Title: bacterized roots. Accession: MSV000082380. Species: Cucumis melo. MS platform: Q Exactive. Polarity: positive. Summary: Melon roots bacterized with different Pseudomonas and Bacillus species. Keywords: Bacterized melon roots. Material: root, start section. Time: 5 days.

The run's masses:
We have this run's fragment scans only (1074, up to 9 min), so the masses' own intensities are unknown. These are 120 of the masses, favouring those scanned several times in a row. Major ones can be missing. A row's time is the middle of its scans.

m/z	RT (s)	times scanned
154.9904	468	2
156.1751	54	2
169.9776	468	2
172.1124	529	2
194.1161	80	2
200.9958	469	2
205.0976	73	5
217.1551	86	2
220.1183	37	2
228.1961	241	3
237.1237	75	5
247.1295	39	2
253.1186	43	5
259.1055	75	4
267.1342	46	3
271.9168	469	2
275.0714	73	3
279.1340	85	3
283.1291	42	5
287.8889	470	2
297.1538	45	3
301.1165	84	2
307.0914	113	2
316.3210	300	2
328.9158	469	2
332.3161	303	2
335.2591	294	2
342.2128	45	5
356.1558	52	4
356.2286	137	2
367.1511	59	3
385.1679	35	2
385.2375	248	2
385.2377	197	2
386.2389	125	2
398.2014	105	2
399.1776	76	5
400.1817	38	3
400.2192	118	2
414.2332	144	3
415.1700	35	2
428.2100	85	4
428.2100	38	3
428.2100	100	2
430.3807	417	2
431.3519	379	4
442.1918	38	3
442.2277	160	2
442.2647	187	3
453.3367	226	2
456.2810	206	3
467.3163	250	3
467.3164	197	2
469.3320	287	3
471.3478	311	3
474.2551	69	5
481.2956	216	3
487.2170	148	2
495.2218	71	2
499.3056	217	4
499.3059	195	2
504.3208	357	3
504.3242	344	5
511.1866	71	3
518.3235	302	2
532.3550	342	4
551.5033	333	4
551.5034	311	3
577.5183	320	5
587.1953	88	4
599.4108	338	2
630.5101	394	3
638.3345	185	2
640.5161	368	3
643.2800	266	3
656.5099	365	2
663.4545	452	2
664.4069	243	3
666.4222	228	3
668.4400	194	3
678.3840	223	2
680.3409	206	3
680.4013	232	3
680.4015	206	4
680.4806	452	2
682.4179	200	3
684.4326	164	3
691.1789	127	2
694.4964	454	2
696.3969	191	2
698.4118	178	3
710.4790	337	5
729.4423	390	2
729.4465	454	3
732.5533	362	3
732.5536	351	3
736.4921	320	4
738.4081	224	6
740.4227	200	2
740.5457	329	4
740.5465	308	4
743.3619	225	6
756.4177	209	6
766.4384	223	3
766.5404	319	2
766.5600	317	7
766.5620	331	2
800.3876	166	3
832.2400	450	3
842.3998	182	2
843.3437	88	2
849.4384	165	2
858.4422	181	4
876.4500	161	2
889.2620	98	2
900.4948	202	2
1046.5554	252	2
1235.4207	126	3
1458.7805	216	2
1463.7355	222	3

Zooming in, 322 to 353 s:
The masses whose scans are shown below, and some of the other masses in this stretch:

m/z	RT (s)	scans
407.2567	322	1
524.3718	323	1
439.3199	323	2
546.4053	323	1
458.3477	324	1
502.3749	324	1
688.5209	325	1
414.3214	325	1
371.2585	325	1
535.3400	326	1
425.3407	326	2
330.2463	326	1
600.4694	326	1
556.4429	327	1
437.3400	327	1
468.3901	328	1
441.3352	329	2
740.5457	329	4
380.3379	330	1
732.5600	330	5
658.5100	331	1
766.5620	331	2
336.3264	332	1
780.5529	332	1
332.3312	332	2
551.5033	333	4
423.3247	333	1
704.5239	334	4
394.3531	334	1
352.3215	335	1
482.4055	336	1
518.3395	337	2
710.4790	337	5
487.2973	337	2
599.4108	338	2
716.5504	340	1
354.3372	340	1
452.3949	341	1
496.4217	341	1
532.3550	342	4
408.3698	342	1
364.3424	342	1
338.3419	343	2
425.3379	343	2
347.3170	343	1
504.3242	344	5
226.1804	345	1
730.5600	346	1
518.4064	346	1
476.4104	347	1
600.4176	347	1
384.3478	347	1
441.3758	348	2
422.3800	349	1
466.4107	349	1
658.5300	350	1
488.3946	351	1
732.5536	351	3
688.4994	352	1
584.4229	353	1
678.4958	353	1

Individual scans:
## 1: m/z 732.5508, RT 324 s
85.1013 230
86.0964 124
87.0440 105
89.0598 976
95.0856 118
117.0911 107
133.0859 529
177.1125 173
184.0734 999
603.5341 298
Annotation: Fragments are those of a phosphatidylcholine. Mass fits PC 32:1, C40H78NO8P, as [M+H]+.
Peak assignments:
- 85.1013 C6H13+
- 86.0964 C5H12N+
- 87.0440 C4H7O2+
- 95.0856 C7H11+
- 117.0911 C6H13O2+
- 184.0734 C5H15NO4P+
- 603.5341 C39H71O4+

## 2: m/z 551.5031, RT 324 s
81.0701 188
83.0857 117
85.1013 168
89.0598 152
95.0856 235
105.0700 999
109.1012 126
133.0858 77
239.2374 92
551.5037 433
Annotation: Composition C35H67O4+; not identified further.
Peak assignments:
- 81.0701 C6H9+
- 83.0857 C6H11+
- 85.1013 C6H13+
- 95.0856 C7H11+
- 105.0700 C8H9+
- 109.1012 C8H13+
- 239.2374 C16H31O+
- 551.5037 C35H67O4+ precursor

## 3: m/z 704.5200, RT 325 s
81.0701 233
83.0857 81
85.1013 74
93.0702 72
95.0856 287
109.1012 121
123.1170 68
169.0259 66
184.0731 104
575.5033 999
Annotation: Composition C38H75NO8P+; not identified further. Likely class: Glycerophospholipids.
Peak assignments:
- 81.0701 C6H9+
- 83.0857 C6H11+
- 85.1013 C6H13+
- 93.0702 C7H9+
- 95.0856 C7H11+
- 109.1012 C8H13+
- 123.1170 C9H15+
- 169.0259 C4H10O5P+
- 184.0731 C5H15NO4P+
- 575.5033 C37H67O4+

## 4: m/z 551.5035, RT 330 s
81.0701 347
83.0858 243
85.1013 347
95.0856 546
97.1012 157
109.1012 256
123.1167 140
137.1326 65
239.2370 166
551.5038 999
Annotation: Ion formula probably C35H67O4+. Likely class: Glycerolipids.
Peak assignments:
- 81.0701 C6H9+
- 83.0858 C6H11+
- 85.1013 C6H13+
- 95.0856 C7H11+
- 97.1012 C7H13+
- 109.1012 C8H13+
- 123.1167 C9H15+
- 137.1326 C10H17+
- 239.2370 C16H31O+
- 551.5038 C35H67O4+ precursor

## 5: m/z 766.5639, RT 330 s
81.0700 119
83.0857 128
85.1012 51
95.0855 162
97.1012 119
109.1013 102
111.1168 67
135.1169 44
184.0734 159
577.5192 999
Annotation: Level 3: PG 34:1 | C40H77O10P | [M+NH4]+. Only the total of carbons and double bonds is known.
Peak assignments:
- 81.0700 C6H9+
- 83.0857 C6H11+
- 85.1012 C6H13+
- 95.0855 C7H11+
- 97.1012 C7H13+
- 109.1013 C8H13+
- 111.1168 C8H15+
- 135.1169 C10H15+
- 577.5192 C37H69O4+

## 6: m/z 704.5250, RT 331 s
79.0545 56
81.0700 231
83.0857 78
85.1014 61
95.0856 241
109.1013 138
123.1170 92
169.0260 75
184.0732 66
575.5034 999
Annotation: Composition C38H75NO8P+; not identified further. Likely class: Glycerophospholipids.
Peak assignments:
- 79.0545 C6H7+
- 81.0700 C6H9+
- 83.0857 C6H11+
- 85.1014 C6H13+
- 95.0856 C7H11+
- 109.1013 C8H13+
- 123.1170 C9H15+
- 169.0260 C4H10O5P+
- 184.0732 C5H15NO4P+
- 575.5034 C37H67O4+

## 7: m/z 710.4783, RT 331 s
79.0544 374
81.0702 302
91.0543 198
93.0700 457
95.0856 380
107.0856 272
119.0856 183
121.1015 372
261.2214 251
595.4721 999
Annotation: Composition C39H69NO8P+; not identified further. Likely class: Glycerophospholipids.
Peak assignments:
- 79.0544 C6H7+
- 81.0702 C6H9+
- 91.0543 C7H7+
- 93.0700 C7H9+
- 95.0856 C7H11+
- 107.0856 C8H11+
- 119.0856 C9H11+
- 121.1015 C9H13+
- 261.2214 C18H29O+
- 595.4721 C35H66NO4P+•

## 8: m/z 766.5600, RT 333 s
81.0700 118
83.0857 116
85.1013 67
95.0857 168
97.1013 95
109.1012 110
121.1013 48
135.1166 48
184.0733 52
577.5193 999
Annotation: phosphatidylglycerol (or its isomer BMP); PG 34:1; C40H77O10P; [M+NH4]+.
Peak assignments:
- 81.0700 C6H9+
- 83.0857 C6H11+
- 85.1013 C6H13+
- 95.0857 C7H11+
- 97.1013 C7H13+
- 109.1012 C8H13+
- 121.1013 C9H13+
- 135.1166 C10H15+
- 577.5193 C37H69O4+

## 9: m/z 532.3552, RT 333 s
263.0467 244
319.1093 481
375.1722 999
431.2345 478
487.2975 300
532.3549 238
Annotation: Ion formula probably C31H48NO6+. What was isolated is the M+2 isotope of that ion.

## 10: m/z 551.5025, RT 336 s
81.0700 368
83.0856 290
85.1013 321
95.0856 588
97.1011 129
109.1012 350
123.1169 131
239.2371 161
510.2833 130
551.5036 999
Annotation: Ion formula probably C35H67O4+.
Peak assignments:
- 81.0700 C6H9+
- 83.0856 C6H11+
- 85.1013 C6H13+
- 95.0856 C7H11+
- 97.1011 C7H13+
- 109.1012 C8H13+
- 123.1169 C9H15+
- 239.2371 C16H31O+
- 551.5036 C35H67O4+ precursor

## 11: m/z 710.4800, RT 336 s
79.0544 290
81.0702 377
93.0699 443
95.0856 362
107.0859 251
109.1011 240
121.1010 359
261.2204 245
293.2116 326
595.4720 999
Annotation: Ion formula probably C39H69NO8P+. Likely class: Glycerophospholipids. This scan alone may not settle the call.
Peak assignments:
- 79.0544 C6H7+
- 81.0702 C6H9+
- 93.0699 C7H9+
- 95.0856 C7H11+
- 107.0859 C8H11+
- 109.1011 C8H13+
- 121.1010 C9H13+
- 261.2204 C18H29O+
- 293.2116 C18H29O3+
- 595.4720 C35H66NO4P+•

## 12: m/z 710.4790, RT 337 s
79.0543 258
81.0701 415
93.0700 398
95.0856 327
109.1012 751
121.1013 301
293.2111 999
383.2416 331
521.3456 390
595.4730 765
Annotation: Ion formula probably C39H68NO10+.
Peak assignments:
- 79.0543 C6H7+
- 81.0701 C6H9+
- 93.0700 C7H9+
- 95.0856 C7H11+
- 109.1012 C8H13+
- 121.1013 C9H13+
- 293.2111 C18H29O3+
- 383.2416 C21H35O6+
- 521.3456 C30H49O7+

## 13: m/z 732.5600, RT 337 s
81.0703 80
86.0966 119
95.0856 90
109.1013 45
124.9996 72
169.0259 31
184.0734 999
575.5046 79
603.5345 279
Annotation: Small ions: 95.0856 C7H11+, 86.0966 C5H12N+, 81.0703 C6H9+. Tentative formulas, best first: C38H79NNaO10+, score 0.10. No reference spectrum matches.

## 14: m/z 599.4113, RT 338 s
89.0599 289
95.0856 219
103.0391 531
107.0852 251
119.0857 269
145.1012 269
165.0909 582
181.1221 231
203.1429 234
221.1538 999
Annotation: Ion formula probably C40H55O4+.
Peak assignments:
- 95.0856 C7H11+
- 103.0391 C4H7O3+
- 107.0852 C8H11+
- 119.0857 C9H11+
- 145.1012 C11H13+
- 165.0909 C10H13O2+
- 181.1221 C11H17O2+
- 203.1429 C14H19O+
- 221.1538 C14H21O2+

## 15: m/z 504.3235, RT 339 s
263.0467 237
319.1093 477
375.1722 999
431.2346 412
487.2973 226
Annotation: Tentatively CC(C)(C)c1cc2c(c(C(C)(C)C)c1)OP(=O)(O)Oc1c(cc(C(C)(C)C)cc1C(C)(C)C)C2 (C29H43O4P, [M+NH4]+).
Peak assignments:
- 263.0467 C13H12O4P+
- 319.1093 C17H20O4P+
- 375.1722 C21H28O4P+
- 431.2346 C25H36O4P+ loss of C4H11N
- 487.2973 C29H44O4P+ loss of NH3
Chance of each structure for C29H43O4P [M+NH4]+:
- 0.63 CC(C)(C)c1cc2c(c(C(C)(C)C)c1)OP(=O)(O)Oc1c(cc(C(C)(C)C)cc1C(C)(C)C)C2
- 0.37 other

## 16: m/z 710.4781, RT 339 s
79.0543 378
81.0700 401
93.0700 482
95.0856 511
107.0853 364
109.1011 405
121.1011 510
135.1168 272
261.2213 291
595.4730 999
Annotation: Ion formula probably C39H69NO8P+. This scan alone may not settle the call.
Peak assignments:
- 79.0543 C6H7+
- 81.0700 C6H9+
- 93.0700 C7H9+
- 95.0856 C7H11+
- 107.0853 C8H11+
- 109.1011 C8H13+
- 121.1011 C9H13+
- 135.1168 C10H15+
- 261.2213 C18H29O+
- 595.4730 C35H66NO4P+•

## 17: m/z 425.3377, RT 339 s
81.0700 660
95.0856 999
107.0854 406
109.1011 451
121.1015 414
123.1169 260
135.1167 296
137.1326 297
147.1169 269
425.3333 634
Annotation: Small ions: 147.1169 C11H15+, 137.1326 C10H17+, 135.1167 C10H15+, 123.1169 C9H15+, 121.1015 C9H13+, 109.1011 C8H13+, 107.0854 C8H11+, 95.0856 C7H11+, 81.0700 C6H9+. No formula scored well. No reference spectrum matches.

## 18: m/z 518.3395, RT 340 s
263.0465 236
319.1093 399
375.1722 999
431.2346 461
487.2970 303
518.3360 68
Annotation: Precursor loses CH5N to 487.2970. Tentative formulas, best first: C30H49NO4P+, score 0.42. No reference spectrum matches.

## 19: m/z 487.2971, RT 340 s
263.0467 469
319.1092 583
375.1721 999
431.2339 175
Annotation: Tentatively CC(C)(C)c1cc2c(c(C(C)(C)C)c1)OP(=O)(O)Oc1c(cc(C(C)(C)C)cc1C(C)(C)C)C2 (C29H43O4P, [M+H]+). Likely class: Organic phosphoric acids and derivatives.
Peak assignments:
- 263.0467 C13H12O4P+
- 319.1092 C17H20O4P+
- 375.1721 C21H28O4P+
- 431.2339 C25H36O4P+ loss of C4H8
Chance of each structure for C29H43O4P [M+H]+:
- 0.54 CC(C)(C)c1cc2c(c(C(C)(C)C)c1)OP(=O)(O)Oc1c(cc(C(C)(C)C)cc1C(C)(C)C)C2
- 0.04 CC(C)(C)c1ccc2c(C(C)(C)C)c1Cc1c(C(C)(C)C)ccc(c1C(C)(C)C)OP(=O)(O)O2
- 0.04 COP1(=O)Oc2c(cc(C(C)(C)C)cc2C(C)(C)C)-c2cc(C(C)(C)C)cc(C(C)(C)C)c2O1
- 0.04 CC(C)(C)c1cc2c(c(C(C)(C)C)c1)Cc1c(cc(C(C)(C)C)cc1C(C)(C)C)OP(=O)(O)O2
- 0.34 other

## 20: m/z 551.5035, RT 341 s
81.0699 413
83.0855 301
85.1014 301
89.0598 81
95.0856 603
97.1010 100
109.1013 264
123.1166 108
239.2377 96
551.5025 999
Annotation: Composition C35H67O4+; not identified further.
Peak assignments:
- 81.0699 C6H9+
- 83.0855 C6H11+
- 85.1014 C6H13+
- 95.0856 C7H11+
- 97.1010 C7H13+
- 109.1013 C8H13+
- 123.1166 C9H15+
- 239.2377 C16H31O+
- 551.5025 C35H67O4+ precursor

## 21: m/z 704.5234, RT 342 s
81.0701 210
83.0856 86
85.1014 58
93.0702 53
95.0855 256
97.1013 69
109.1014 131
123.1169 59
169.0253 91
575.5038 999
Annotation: Composition C38H75NO8P+; not identified further. Likely class: Glycerophospholipids.
Peak assignments:
- 81.0701 C6H9+
- 83.0856 C6H11+
- 85.1014 C6H13+
- 93.0702 C7H9+
- 95.0855 C7H11+
- 97.1013 C7H13+
- 109.1014 C8H13+
- 123.1169 C9H15+
- 169.0253 C4H10O5P+
- 575.5038 C37H67O4+

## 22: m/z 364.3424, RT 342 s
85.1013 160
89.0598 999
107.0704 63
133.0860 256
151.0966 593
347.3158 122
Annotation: [M+NH4]+ of C20H42O4; a weak lead is 2-[2-(2-tetradecoxyethoxy)ethoxy]ethanol, CCCCCCCCCCCCCCOCCOCCOCCO or something close to it. Likely class: Organooxygen compounds.
Peak assignments:
- 85.1013 C6H13+
- 107.0704 C4H11O3+
- 151.0966 C6H15O4+
- 347.3158 C20H43O4+ loss of NH3

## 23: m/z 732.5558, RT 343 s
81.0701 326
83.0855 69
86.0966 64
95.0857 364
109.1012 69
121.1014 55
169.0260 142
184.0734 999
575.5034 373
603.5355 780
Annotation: Composition C40H79NO8P+; not identified further. Likely class: Glycerophospholipids. This scan alone may not settle the call.
Peak assignments:
- 81.0701 C6H9+
- 83.0855 C6H11+
- 95.0857 C7H11+
- 109.1012 C8H13+
- 121.1014 C9H13+
- 169.0260 C4H10O5P+
- 184.0734 C5H15NO4P+
- 575.5034 C37H67O4+
- 603.5355 C39H71O4+

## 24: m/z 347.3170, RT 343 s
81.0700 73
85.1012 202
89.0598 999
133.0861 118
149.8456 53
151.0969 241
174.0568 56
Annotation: Comes out with scan 22, and the two masses fit one molecule, C20H42O4, as [M+NH4]+ there and [M+H]+ here. Likely 2-[2-(2-tetradecoxyethoxy)ethoxy]ethanol, CCCCCCCCCCCCCCOCCOCCOCCO or a close isomer (C20H42O4, [M+H]+). Likely class: Organooxygen compounds.
Peak assignments:
- 81.0700 C6H9+
- 85.1012 C6H13+
- 151.0969 C6H15O4+

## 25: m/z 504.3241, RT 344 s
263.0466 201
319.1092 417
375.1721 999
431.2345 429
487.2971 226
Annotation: Tentatively CC(C)(C)c1cc2c(c(C(C)(C)C)c1)OP(=O)(O)Oc1c(cc(C(C)(C)C)cc1C(C)(C)C)C2 (C29H43O4P, [M+NH4]+).
Peak assignments:
- 263.0466 C13H12O4P+
- 319.1092 C17H20O4P+
- 375.1721 C21H28O4P+
- 431.2345 C25H36O4P+ loss of C4H11N
- 487.2971 C29H44O4P+ loss of NH3
Chance of each structure for C29H43O4P [M+NH4]+:
- 0.63 CC(C)(C)c1cc2c(c(C(C)(C)C)c1)OP(=O)(O)Oc1c(cc(C(C)(C)C)cc1C(C)(C)C)C2
- 0.37 other

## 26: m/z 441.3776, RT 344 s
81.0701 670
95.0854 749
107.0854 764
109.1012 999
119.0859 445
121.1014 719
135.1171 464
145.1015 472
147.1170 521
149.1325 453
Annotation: Small ions: 149.1325 C11H17+, 147.1170 C11H15+, 145.1015 C11H13+, 135.1171 C10H15+, 121.1014 C9H13+, 119.0859 C9H11+, 109.1012 C8H13+, 107.0854 C8H11+, 95.0854 C7H11+, 81.0701 C6H9+. Tentative formulas, best first: C27H53O2S+, score 0.11. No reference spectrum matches.

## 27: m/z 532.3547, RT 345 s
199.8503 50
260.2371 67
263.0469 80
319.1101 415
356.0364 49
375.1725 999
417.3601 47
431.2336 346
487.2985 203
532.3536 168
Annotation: Precursor loses C2H7N to 487.2985. Tentative formulas, best first: C31H51NO4P+, score 0.22. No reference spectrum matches.

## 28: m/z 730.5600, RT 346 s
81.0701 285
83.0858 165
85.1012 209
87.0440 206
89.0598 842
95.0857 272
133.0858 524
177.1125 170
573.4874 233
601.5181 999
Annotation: Precursor loses C5H7NO3 to 601.5181. Small ions: 95.0857 C7H11+, 89.0598 C4H9O2+, 87.0440 C4H7O2+, 85.1012 C6H13+, 83.0858 C6H11+, 81.0701 C6H9+. Possible markers: 89.0598 (polyethylene glycol unit). No formula scored well. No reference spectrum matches.

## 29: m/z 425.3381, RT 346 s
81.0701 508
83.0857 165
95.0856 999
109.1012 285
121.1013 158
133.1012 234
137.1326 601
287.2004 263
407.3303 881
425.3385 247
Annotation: Small ions: 137.1326 C10H17+, 133.1012 C10H13+, 121.1013 C9H13+, 109.1012 C8H13+, 95.0856 C7H11+, 83.0857 C6H11+, 81.0701 C6H9+. Tentative formulas, best first: C27H46NaO2+, score 0.08. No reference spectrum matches.

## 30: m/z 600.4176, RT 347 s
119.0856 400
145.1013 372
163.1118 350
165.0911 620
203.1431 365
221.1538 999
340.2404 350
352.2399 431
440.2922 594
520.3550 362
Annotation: Small ions: 145.1013 C11H13+, 119.0856 C9H11+. Tentative formulas, best first: C36H59NO4P+, score 0.21. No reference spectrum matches.

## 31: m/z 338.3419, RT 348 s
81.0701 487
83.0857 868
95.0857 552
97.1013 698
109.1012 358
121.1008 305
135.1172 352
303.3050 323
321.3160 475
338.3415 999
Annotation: Composition C22H44NO+; not identified further. Likely class: Fatty Acyls.
Peak assignments:
- 81.0701 C6H9+
- 83.0857 C6H11+
- 95.0857 C7H11+
- 97.1013 C7H13+
- 109.1012 C8H13+
- 121.1008 C9H13+
- 135.1172 C10H15+
- 303.3050 C22H39+ loss of H2O + NH3
- 321.3160 C22H41O+ loss of NH3
- 338.3415 C22H44NO+ precursor

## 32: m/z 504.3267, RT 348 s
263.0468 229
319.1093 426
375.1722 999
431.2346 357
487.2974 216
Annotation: Tentatively CC(C)(C)c1cc2c(c(C(C)(C)C)c1)OP(=O)(O)Oc1c(cc(C(C)(C)C)cc1C(C)(C)C)C2 (C29H43O4P, [M+NH4]+).
Peak assignments:
- 263.0468 C13H12O4P+
- 319.1093 C17H20O4P+
- 375.1722 C21H28O4P+
- 431.2346 C25H36O4P+ loss of C4H11N
- 487.2974 C29H44O4P+ loss of NH3
Chance of each structure for C29H43O4P [M+NH4]+:
- 0.63 CC(C)(C)c1cc2c(c(C(C)(C)C)c1)OP(=O)(O)Oc1c(cc(C(C)(C)C)cc1C(C)(C)C)C2
- 0.37 other

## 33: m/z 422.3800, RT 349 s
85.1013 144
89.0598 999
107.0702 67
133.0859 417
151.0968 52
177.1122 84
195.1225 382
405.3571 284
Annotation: Small ions: 107.0702 C4H11O3+, 89.0598 C4H9O2+, 85.1013 C6H13+. Possible markers: 89.0598 (polyethylene glycol unit). No formula scored well. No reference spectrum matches.

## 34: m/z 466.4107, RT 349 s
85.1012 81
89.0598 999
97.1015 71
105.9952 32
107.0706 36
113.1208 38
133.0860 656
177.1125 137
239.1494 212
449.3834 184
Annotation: [M+NH4]+ of C25H52O6; a weak lead is CCCCCCCCCCCCCCCOCCOCCOCCOCCOCCO or something close to it.
Peak assignments:
- 85.1012 C6H13+
- 97.1015 C7H13+
- 239.1494 C10H23O6+
- 449.3834 C25H53O6+ loss of NH3

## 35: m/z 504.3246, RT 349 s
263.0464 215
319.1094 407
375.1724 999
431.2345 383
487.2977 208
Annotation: Tentatively CC(C)(C)c1cc2c(c(C(C)(C)C)c1)OP(=O)(O)Oc1c(cc(C(C)(C)C)cc1C(C)(C)C)C2 (C29H43O4P, [M+NH4]+).
Peak assignments:
- 263.0464 C13H12O4P+
- 319.1094 C17H20O4P+
- 375.1724 C21H28O4P+
- 431.2345 C25H36O4P+ loss of C4H11N
- 487.2977 C29H44O4P+ loss of NH3
Chance of each structure for C29H43O4P [M+NH4]+:
- 0.63 CC(C)(C)c1cc2c(c(C(C)(C)C)c1)OP(=O)(O)Oc1c(cc(C(C)(C)C)cc1C(C)(C)C)C2
- 0.37 other

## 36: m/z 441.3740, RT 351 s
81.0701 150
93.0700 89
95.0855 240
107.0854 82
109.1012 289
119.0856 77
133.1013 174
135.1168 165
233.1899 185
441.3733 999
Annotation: Composition C30H49O2+; not identified further. Likely class: Prenol lipids.
Peak assignments:
- 81.0701 C6H9+
- 93.0700 C7H9+
- 95.0855 C7H11+
- 107.0854 C8H11+
- 109.1012 C8H13+
- 119.0856 C9H11+
- 133.1013 C10H13+
- 135.1168 C10H15+
- 233.1899 C16H25O+
- 441.3733 C30H49O2+ precursor

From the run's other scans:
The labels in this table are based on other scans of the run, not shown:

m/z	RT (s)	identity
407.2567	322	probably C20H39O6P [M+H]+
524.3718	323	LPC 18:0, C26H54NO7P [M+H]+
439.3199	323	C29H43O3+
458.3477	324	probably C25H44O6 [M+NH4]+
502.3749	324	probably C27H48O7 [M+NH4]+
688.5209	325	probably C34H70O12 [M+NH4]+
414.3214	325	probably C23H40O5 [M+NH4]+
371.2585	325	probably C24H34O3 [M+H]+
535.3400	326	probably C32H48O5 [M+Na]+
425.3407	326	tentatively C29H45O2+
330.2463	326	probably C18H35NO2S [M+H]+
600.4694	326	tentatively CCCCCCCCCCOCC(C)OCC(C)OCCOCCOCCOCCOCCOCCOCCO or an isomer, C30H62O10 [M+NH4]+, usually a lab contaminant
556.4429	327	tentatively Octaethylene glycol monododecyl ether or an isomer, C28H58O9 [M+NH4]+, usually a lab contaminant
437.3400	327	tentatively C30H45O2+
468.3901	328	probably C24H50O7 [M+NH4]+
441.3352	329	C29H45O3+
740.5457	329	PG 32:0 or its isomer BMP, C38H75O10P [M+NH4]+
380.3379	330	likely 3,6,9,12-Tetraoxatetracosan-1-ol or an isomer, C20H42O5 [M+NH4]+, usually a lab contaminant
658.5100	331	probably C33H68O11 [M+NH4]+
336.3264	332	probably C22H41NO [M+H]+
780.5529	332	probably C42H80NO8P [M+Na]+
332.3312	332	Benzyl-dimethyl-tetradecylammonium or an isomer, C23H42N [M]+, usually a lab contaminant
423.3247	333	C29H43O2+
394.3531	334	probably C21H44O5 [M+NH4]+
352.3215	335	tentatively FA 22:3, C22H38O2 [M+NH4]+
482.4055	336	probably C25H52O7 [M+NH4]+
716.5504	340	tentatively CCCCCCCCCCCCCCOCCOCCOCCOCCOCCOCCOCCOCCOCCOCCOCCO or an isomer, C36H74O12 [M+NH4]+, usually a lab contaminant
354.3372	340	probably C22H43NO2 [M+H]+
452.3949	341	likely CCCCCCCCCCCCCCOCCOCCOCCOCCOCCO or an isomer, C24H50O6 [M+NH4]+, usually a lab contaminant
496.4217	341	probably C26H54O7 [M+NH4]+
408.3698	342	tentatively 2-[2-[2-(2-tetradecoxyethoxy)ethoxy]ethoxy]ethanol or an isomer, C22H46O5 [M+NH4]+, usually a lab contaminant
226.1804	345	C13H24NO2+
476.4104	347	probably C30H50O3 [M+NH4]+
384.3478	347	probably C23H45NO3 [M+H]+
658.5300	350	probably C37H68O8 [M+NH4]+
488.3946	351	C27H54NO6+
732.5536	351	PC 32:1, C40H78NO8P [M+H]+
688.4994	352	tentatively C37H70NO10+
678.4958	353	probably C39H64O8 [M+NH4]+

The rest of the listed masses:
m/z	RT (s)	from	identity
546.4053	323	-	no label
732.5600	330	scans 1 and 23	PC 32:1, C40H78NO8P [M+H]+
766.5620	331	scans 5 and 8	PG 34:1 or its isomer BMP, C40H77O10P [M+NH4]+
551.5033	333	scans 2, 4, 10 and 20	C35H67O4+
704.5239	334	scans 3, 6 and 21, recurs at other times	C38H75NO8P+ (perhaps background, or a peak's tail)
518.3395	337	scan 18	no label
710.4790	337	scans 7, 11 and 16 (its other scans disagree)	C39H69NO8P+
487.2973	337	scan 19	tentatively CC(C)(C)c1cc2c(c(C(C)(C)C)c1)OP(=O)(O)Oc1c(cc(C(C)(C)C)cc1C(C)(C)C)C2, C29H43O4P [M+H]+, usually a lab contaminant
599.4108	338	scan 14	tentatively C40H55O4+
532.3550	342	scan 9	perhaps an isotope peak of C31H48NO6+
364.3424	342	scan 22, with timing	probably [M+NH4]+ of the molecule that gives 347.3170 (likely 2-[2-(2-tetradecoxyethoxy)ethoxy]ethanol or an isomer), usually a lab contaminant
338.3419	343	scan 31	C22H44NO+
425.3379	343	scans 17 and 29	no label
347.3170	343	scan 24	likely 2-[2-(2-tetradecoxyethoxy)ethoxy]ethanol or an isomer, C20H42O4 [M+H]+, usually a lab contaminant
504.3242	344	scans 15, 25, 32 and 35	tentatively CC(C)(C)c1cc2c(c(C(C)(C)C)c1)OP(=O)(O)Oc1c(cc(C(C)(C)C)cc1C(C)(C)C)C2, C29H43O4P [M+NH4]+, usually a lab contaminant
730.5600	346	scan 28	no label
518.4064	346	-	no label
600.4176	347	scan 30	no label
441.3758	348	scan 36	C30H49O2+
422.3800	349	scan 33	no label
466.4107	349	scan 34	tentatively CCCCCCCCCCCCCCCOCCOCCOCCOCCOCCO or an isomer, C25H52O6 [M+NH4]+, usually a lab contaminant
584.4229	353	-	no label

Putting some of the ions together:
- At 343 s, 2 masses probably come from one molecule, likely 2-[2-(2-tetradecoxyethoxy)ethoxy]ethanol or an isomer (C20H42O4), usually a lab contaminant: 347.3170 [M+H]+ and 364.3424 [M+NH4]+.